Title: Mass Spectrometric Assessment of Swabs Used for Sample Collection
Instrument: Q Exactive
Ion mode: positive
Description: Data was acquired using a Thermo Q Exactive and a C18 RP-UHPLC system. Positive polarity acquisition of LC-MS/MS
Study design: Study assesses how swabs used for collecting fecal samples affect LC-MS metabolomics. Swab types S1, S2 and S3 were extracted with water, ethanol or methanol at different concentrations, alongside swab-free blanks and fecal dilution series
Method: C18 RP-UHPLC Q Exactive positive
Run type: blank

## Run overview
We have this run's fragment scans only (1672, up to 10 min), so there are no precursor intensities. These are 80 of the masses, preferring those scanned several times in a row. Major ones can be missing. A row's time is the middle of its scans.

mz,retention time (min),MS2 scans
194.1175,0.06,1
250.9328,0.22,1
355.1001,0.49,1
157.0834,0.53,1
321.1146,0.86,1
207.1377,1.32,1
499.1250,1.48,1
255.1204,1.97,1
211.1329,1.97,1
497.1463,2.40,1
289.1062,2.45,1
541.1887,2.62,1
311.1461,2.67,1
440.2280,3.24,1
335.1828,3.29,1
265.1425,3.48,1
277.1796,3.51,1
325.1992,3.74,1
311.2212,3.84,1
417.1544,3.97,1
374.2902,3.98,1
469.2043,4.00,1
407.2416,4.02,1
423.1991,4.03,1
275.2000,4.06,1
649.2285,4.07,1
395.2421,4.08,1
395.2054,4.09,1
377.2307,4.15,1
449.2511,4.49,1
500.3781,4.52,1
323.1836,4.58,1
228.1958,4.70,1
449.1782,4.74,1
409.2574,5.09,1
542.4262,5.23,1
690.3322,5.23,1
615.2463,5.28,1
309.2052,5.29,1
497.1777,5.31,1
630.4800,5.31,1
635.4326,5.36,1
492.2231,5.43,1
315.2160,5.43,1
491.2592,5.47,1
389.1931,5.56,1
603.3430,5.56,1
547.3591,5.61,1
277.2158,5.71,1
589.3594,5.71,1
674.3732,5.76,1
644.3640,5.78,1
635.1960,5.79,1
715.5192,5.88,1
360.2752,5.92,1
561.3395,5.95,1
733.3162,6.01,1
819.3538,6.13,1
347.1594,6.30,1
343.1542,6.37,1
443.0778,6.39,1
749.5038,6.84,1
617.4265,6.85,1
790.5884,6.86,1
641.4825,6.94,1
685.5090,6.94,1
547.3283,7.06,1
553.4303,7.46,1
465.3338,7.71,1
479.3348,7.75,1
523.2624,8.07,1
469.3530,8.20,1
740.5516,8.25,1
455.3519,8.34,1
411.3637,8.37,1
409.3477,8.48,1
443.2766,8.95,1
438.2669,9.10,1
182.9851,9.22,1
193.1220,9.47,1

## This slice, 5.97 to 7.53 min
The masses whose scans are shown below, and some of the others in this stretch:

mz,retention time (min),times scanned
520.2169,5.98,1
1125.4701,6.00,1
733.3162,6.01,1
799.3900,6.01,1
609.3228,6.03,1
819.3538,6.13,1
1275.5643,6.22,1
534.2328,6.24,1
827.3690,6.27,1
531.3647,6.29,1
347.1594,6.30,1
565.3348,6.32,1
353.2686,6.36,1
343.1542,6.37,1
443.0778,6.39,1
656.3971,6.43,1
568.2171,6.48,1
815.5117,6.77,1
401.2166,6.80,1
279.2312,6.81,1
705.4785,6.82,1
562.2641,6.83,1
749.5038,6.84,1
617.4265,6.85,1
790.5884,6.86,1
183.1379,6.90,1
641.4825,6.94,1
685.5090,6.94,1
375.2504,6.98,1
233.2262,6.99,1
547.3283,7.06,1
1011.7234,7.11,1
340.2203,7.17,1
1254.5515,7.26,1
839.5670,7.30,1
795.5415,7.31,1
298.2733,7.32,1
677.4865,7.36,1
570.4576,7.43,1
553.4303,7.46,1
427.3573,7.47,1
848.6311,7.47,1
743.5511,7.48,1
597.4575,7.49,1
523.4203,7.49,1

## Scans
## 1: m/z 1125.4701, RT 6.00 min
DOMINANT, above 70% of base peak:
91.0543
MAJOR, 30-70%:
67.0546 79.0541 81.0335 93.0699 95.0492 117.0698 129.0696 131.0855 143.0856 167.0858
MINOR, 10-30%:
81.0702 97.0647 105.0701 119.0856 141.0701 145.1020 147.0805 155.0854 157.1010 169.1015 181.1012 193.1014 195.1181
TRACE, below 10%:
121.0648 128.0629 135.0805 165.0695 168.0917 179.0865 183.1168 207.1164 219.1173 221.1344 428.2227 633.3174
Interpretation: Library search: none. Formula: undetermined. Small ions: 169.1015 C13H13+, 157.1010 C12H13+, 155.0854 C12H11+, 143.0856 C11H11+, 141.0701 C11H9+, 135.0805 C9H11O+, 131.0855 C10H11+, 129.0696 C10H9+, 121.0648 C8H9O+, 119.0856 C9H11+, 117.0698 C9H9+, 105.0701 C8H9+, 97.0647 C6H9O+, 95.0492 C6H7O+, 93.0699 C7H9+, 91.0543 C7H7+, 81.0702 C6H9+, 81.0335 C5H5O+, 79.0541 C6H7+, 67.0546 C5H7+.

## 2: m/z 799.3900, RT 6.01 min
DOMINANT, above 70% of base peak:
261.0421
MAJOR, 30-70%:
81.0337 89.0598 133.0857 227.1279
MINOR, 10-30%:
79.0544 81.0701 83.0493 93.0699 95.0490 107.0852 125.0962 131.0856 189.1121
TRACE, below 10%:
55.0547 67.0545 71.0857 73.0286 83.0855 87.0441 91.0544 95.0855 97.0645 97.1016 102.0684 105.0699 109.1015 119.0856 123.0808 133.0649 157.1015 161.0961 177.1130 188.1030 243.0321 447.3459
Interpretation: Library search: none. Formula: undetermined. Small ions: 157.1015 C12H13+, 133.0857 C6H13O3+, 131.0856 C10H11+, 125.0962 C8H13O+, 123.0808 C8H11O+, 119.0856 C9H11+, 109.1015 C8H13+, 107.0852 C8H11+, 105.0699 C8H9+, 97.1016 C7H13+, 95.0855 C7H11+, 95.0490 C6H7O+, 93.0699 C7H9+, 91.0544 C7H7+, 89.0598 C4H9O2+, 87.0441 C4H7O2+, 83.0855 C6H11+, 83.0493 C5H7O+, 81.0701 C6H9+, 81.0337 C5H5O+, 79.0544 C6H7+, 73.0286 C3H5O2+, 71.0857 C5H11+, 67.0545 C5H7+, 55.0547 C4H7+.

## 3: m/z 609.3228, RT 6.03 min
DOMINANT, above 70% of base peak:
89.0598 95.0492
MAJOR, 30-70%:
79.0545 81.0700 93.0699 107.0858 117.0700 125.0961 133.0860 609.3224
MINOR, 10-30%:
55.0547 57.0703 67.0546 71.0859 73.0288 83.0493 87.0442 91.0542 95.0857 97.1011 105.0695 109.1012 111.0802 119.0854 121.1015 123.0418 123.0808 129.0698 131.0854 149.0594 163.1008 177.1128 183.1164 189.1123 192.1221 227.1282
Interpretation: Tentative composition C30H50NaO11+.
Annotated peaks: 609.3224 C30H50NaO11+ (precursor); 227.1282 C12H19O4+; 189.1123 C9H17O4+; 183.1164 C14H15+; 177.1128 C8H17O4+; 149.0594 C9H9O2+; 133.0860 C6H13O3+; 131.0854 C10H11+; 129.0698 C10H9+; 125.0961 C8H13O+; 123.0808 C8H11O+; 123.0418 C5H8NaO2+; 121.1015 C9H13+; 119.0854 C9H11+; 117.0700 C9H9+; 111.0802 C7H11O+; 109.1012 C8H13+; 107.0858 C8H11+; 105.0695 C8H9+; 97.1011 C7H13+; 95.0857 C7H11+; 95.0492 C6H7O+; 93.0699 C7H9+; 91.0542 C7H7+; 89.0598 C4H9O2+; 87.0442 C4H7O2+; 83.0493 C5H7O+; 81.0700 C6H9+; 79.0545 C6H7+; 73.0288 C3H5O2+; 71.0859 C5H11+; 67.0546 C5H7+; 57.0703 C4H9+; 55.0547 C4H7+

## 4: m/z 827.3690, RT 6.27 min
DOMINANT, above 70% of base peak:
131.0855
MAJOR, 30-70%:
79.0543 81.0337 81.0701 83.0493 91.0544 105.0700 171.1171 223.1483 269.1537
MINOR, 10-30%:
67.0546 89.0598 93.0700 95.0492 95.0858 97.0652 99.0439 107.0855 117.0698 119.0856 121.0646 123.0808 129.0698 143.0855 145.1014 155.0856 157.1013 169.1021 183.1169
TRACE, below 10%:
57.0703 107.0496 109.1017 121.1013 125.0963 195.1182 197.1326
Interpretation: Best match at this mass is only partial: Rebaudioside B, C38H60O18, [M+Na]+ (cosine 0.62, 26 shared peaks). Formula: undetermined. Small ions: 171.1171 C13H15+, 157.1013 C12H13+, 155.0856 C12H11+, 145.1014 C11H13+, 143.0855 C11H11+, 131.0855 C10H11+, 129.0698 C10H9+, 125.0963 C8H13O+, 123.0808 C8H11O+, 121.1013 C9H13+, 121.0646 C8H9O+, 119.0856 C9H11+, 117.0698 C9H9+, 109.1017 C8H13+, 107.0855 C8H11+, 107.0496 C7H7O+, 105.0700 C8H9+, 99.0439 C5H7O2+, 97.0652 C6H9O+, 95.0858 C7H11+, 95.0492 C6H7O+, 93.0700 C7H9+, 91.0544 C7H7+, 89.0598 C4H9O2+, 83.0493 C5H7O+, 81.0701 C6H9+, 81.0337 C5H5O+, 79.0543 C6H7+, 67.0546 C5H7+, 57.0703 C4H9+.

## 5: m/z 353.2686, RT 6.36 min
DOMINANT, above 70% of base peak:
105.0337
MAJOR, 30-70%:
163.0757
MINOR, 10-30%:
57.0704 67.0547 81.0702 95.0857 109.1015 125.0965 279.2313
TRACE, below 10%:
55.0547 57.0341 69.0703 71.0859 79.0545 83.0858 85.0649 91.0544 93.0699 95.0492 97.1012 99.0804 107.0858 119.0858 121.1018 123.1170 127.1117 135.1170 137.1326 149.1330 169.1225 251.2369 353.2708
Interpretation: C21H37O4+; most likely C21H36O4 as [M+H]+. No structure assigned. (p = 0.76).
Annotated peaks: 353.2708 C21H37O4+ (precursor); 279.2313 C18H31O2+ (loss of C3H6O2); 169.1225 C10H17O2+ (loss of C11H20O2); 163.0757 C10H11O2+; 137.1326 C10H17+; 135.1170 C10H15+; 125.0965 C8H13O+; 123.1170 C9H15+; 121.1018 C9H13+; 119.0858 C9H11+; 109.1015 C8H13+; 107.0858 C8H11+; 105.0337 C7H5O+; 99.0804 C6H11O+; 97.1012 C7H13+; 95.0857 C7H11+; 95.0492 C6H7O+; 93.0699 C7H9+; 91.0544 C7H7+; 83.0858 C6H11+; 81.0702 C6H9+; 79.0545 C6H7+; 71.0859 C5H11+; 69.0703 C5H9+; 67.0547 C5H7+; 57.0704 C4H9+; 57.0341 C3H5O+

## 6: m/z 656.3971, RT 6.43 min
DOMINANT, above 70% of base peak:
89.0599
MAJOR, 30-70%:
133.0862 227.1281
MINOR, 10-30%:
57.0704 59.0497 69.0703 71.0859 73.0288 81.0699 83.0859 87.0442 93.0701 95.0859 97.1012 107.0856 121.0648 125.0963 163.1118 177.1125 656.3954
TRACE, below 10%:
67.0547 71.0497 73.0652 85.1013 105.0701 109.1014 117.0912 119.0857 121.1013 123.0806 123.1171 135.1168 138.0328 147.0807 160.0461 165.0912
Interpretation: Tentative composition C32H59NNaO11+. This ion alone may not settle the call. (p = 0.71).
Annotated peaks: 656.3954 C32H59NNaO11+ (precursor); 227.1281 C12H19O4+; 177.1125 C8H17O4+; 165.0912 C10H13O2+; 163.1118 C11H15O+; 147.0807 C10H11O+; 135.1168 C10H15+; 133.0862 C6H13O3+; 125.0963 C8H13O+; 123.1171 C9H15+; 123.0806 C8H11O+; 121.1013 C9H13+; 121.0648 C8H9O+; 119.0857 C9H11+; 117.0912 C6H13O2+; 109.1014 C8H13+; 107.0856 C8H11+; 105.0701 C8H9+; 97.1012 C7H13+; 95.0859 C7H11+; 93.0701 C7H9+; 89.0599 C4H9O2+; 87.0442 C4H7O2+; 85.1013 C6H13+; 83.0859 C6H11+; 81.0699 C6H9+; 73.0652 C4H9O+; 73.0288 C3H5O2+; 71.0859 C5H11+; 71.0497 C4H7O+; 69.0703 C5H9+; 67.0547 C5H7+; 59.0497 C3H7O+; 57.0704 C4H9+

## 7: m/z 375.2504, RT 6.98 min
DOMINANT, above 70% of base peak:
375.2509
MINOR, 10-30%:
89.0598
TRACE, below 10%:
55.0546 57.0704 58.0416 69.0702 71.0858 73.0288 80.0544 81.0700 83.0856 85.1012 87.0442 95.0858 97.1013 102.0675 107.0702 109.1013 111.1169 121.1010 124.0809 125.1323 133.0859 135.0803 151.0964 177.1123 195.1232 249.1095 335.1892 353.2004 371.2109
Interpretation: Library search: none. Formula: undetermined. Small ions: 133.0859 C6H13O3+, 125.1323 C9H17+, 111.1169 C8H15+, 97.1013 C7H13+, 95.0858 C7H11+, 89.0598 C4H9O2+, 87.0442 C4H7O2+, 85.1012 C6H13+, 83.0856 C6H11+, 81.0700 C6H9+, 73.0288 C3H5O2+, 71.0858 C5H11+, 69.0702 C5H9+, 57.0704 C4H9+, 55.0546 C4H7+.

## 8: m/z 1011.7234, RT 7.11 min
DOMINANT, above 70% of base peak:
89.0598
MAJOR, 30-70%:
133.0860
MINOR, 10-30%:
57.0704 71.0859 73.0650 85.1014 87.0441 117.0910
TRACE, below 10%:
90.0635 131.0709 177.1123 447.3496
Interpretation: Tentative composition C49H104NO19+. What was isolated is the M+1 isotope of that ion. (p = 0.66)

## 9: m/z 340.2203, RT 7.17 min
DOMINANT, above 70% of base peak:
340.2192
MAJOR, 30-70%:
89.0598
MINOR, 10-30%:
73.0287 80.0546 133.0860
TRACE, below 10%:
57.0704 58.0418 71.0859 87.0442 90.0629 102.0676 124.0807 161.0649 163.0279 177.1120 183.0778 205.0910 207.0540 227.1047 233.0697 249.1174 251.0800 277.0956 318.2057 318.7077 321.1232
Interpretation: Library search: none. Formula: undetermined. Small ions: 133.0860 C6H13O3+, 89.0598 C4H9O2+, 87.0442 C4H7O2+, 73.0287 C3H5O2+, 71.0859 C5H11+, 57.0704 C4H9+.

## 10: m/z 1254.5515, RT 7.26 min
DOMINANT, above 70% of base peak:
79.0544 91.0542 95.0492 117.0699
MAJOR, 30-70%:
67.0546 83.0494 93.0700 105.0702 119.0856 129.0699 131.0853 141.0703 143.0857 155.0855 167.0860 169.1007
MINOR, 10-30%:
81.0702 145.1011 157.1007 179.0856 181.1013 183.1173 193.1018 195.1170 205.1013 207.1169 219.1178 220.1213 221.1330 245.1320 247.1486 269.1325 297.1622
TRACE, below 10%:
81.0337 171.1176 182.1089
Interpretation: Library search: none. Formula: undetermined. Small ions: 171.1176 C13H15+, 169.1007 C13H13+, 157.1007 C12H13+, 155.0855 C12H11+, 145.1011 C11H13+, 143.0857 C11H11+, 141.0703 C11H9+, 131.0853 C10H11+, 129.0699 C10H9+, 119.0856 C9H11+, 117.0699 C9H9+, 105.0702 C8H9+, 95.0492 C6H7O+, 93.0700 C7H9+, 91.0542 C7H7+, 83.0494 C5H7O+, 81.0702 C6H9+, 81.0337 C5H5O+, 79.0544 C6H7+, 67.0546 C5H7+.

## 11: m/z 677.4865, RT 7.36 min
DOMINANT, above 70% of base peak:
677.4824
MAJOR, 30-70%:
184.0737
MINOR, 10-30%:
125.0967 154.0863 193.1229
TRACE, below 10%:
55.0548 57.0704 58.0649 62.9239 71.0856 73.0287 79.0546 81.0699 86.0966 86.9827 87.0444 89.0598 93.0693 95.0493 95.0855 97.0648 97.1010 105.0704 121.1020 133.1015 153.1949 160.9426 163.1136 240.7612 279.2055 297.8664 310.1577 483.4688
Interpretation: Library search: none. Ranked ion formulas (unconfirmed): C35H70N2O8P+, score 0.22. Small ions: 154.0863 C8H12NO2+, 133.1015 C10H13+, 125.0967 C8H13O+, 105.0704 C8H9+, 97.1010 C7H13+, 97.0648 C6H9O+, 95.0855 C7H11+, 95.0493 C6H7O+, 93.0693 C7H9+, 89.0598 C4H9O2+, 87.0444 C4H7O2+, 86.0966 C5H12N+, 81.0699 C6H9+, 79.0546 C6H7+, 73.0287 C3H5O2+, 71.0856 C5H11+, 58.0649 C3H8N+, 57.0704 C4H9+, 55.0548 C4H7+.

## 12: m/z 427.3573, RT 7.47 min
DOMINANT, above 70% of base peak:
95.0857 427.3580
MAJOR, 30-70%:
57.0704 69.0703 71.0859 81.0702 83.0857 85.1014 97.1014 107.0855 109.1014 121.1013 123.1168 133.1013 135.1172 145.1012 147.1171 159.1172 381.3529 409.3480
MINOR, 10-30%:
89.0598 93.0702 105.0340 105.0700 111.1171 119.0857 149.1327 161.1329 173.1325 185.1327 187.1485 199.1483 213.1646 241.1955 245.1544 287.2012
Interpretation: Ion formula C29H47O2+; adduct and structure open. (p = 0.99).
Annotated peaks: 427.3580 C29H47O2+ (precursor); 409.3480 C29H45O+ (loss of H2O); 381.3529 C28H45+ (loss of CH2O2); 287.2012 C19H27O2+ (loss of C10H20); 245.1544 C16H21O2+ (loss of C13H26); 241.1955 C18H25+ (loss of C11H22O2); 213.1646 C16H21+; 199.1483 C15H19+; 187.1485 C14H19+; 185.1327 C14H17+; 173.1325 C13H17+; 161.1329 C12H17+; 159.1172 C12H15+; 149.1327 C11H17+; 147.1171 C11H15+; 145.1012 C11H13+; 135.1172 C10H15+; 133.1013 C10H13+; 123.1168 C9H15+; 121.1013 C9H13+; 119.0857 C9H11+; 111.1171 C8H15+; 109.1014 C8H13+; 107.0855 C8H11+; 105.0700 C8H9+; 105.0340 C7H5O+; 97.1014 C7H13+; 95.0857 C7H11+; 93.0702 C7H9+; 85.1014 C6H13+; 83.0857 C6H11+; 81.0702 C6H9+; 71.0859 C5H11+; 69.0703 C5H9+; 57.0704 C4H9+

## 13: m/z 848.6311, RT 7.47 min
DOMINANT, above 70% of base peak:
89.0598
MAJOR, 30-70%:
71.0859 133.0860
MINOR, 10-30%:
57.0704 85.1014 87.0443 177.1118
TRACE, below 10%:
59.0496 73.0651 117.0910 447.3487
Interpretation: C42H90NO15+; most likely C42H86O15 as [M+NH4]+. No structure assigned. (p = 0.96). Likely class: Organooxygen compounds.
Annotated peaks: 447.3487 C28H47O4+; 177.1118 C8H17O4+; 133.0860 C6H13O3+; 117.0910 C6H13O2+; 89.0598 C4H9O2+; 87.0443 C4H7O2+; 85.1014 C6H13+; 73.0651 C4H9O+; 71.0859 C5H11+; 59.0496 C3H7O+; 57.0704 C4H9+

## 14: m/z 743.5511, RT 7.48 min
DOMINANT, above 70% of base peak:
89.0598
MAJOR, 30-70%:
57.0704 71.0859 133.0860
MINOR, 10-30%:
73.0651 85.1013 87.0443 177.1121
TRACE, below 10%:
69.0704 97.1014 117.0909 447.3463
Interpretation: C38H79O13+; most likely C38H78O13 as [M+H]+. No structure assigned. (p = 0.97). Likely class: Organooxygen compounds.
Annotated peaks: 177.1121 C8H17O4+; 133.0860 C6H13O3+; 117.0909 C6H13O2+; 97.1014 C7H13+; 89.0598 C4H9O2+; 87.0443 C4H7O2+; 85.1013 C6H13+; 73.0651 C4H9O+; 71.0859 C5H11+; 69.0704 C5H9+; 57.0704 C4H9+
Possible structures for C38H78O13 [M+H]+ (probability): CCCCCCCCCCCCCCOCCOCCOCCOCCOCCOCCOCCOCCOCCOCCOCCOCCO (48%); none of these (52%)

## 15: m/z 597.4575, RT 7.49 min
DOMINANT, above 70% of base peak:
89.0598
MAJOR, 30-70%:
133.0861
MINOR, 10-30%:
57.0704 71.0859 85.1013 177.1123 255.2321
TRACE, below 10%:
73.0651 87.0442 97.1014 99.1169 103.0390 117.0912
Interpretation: Ion formula C31H65O10+; adduct and structure open. (p = 0.99).
Annotated peaks: 255.2321 C16H31O2+; 177.1123 C8H17O4+; 133.0861 C6H13O3+; 117.0912 C6H13O2+; 89.0598 C4H9O2+; 87.0442 C4H7O2+; 85.1013 C6H13+; 73.0651 C4H9O+; 71.0859 C5H11+; 57.0704 C4H9+

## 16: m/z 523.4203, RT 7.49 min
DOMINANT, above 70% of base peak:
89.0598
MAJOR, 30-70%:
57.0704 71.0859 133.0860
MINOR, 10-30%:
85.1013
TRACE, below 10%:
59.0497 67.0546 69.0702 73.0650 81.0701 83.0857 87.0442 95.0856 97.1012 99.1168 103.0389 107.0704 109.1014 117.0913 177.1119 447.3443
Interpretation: C28H59O8+; most likely C28H58O8 as [M+H]+. No structure assigned. (p = 0.98). Likely class: Organooxygen compounds.
Annotated peaks: 103.0389 C4H7O3+; 97.1012 C7H13+; 95.0856 C7H11+; 87.0442 C4H7O2+; 85.1013 C6H13+; 83.0857 C6H11+; 81.0701 C6H9+; 71.0859 C5H11+; 69.0702 C5H9+; 59.0497 C3H7O+; 57.0704 C4H9+
Possible structures for C28H58O8 [M+H]+ (probability): CCCCCCCCCCCCCCOCCOCCOCCOCCOCCOCCOCCO (48%); CCCCCCCCCCCC(C)COCCOCCOCCOCCOCCOCCOCCO (in silico) (3%); none of these (49%)

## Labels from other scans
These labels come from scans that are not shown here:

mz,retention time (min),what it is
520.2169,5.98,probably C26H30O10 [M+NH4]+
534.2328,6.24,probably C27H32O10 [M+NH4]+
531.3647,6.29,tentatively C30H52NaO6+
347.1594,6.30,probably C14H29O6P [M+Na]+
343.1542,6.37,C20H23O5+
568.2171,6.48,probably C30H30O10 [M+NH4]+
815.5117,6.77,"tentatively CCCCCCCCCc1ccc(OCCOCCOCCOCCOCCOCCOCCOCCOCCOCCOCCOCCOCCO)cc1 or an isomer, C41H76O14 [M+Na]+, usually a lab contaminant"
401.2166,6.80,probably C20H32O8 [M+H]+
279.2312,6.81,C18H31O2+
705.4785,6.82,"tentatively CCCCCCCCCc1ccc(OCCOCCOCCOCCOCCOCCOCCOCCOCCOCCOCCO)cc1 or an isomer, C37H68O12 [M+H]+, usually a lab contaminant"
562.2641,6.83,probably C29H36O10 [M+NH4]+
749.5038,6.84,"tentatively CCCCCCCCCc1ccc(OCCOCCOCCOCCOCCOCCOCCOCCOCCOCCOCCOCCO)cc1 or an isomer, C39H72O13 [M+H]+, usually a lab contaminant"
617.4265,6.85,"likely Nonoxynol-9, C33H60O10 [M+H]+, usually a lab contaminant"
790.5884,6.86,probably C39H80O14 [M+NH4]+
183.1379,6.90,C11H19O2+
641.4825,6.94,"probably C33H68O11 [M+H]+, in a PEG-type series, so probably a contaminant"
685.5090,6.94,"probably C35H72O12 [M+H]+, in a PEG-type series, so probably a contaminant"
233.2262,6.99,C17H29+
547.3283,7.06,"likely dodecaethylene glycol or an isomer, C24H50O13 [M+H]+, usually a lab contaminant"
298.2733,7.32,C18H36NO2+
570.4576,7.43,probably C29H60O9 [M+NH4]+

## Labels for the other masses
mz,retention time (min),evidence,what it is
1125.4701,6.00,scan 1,unknown
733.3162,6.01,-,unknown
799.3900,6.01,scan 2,unknown
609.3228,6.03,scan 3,tentatively C30H50NaO11+
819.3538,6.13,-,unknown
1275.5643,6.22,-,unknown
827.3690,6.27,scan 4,unknown
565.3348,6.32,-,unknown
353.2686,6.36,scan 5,probably C21H36O4 [M+H]+
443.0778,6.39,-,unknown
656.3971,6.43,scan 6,tentatively C32H59NNaO11+
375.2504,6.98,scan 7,unknown
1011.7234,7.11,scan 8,perhaps an isotope peak of C49H104NO19+
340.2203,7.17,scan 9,unknown
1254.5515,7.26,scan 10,unknown
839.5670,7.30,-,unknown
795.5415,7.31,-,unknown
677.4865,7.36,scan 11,unknown
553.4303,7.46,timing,probably [M+H]+ of the molecule that gives 570.4576 (C29H60O9)
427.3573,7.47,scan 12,C29H47O2+
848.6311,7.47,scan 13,probably C42H86O15 [M+NH4]+
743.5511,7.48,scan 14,probably C38H78O13 [M+H]+
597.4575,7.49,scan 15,C31H65O10+
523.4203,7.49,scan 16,"probably C28H58O8 [M+H]+, in a PEG-type series, so probably a contaminant"

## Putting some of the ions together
- At 7.43 min, 2 masses probably come from one molecule, C29H60O9: 570.4576 [M+NH4]+ and 553.4303 [M+H]+.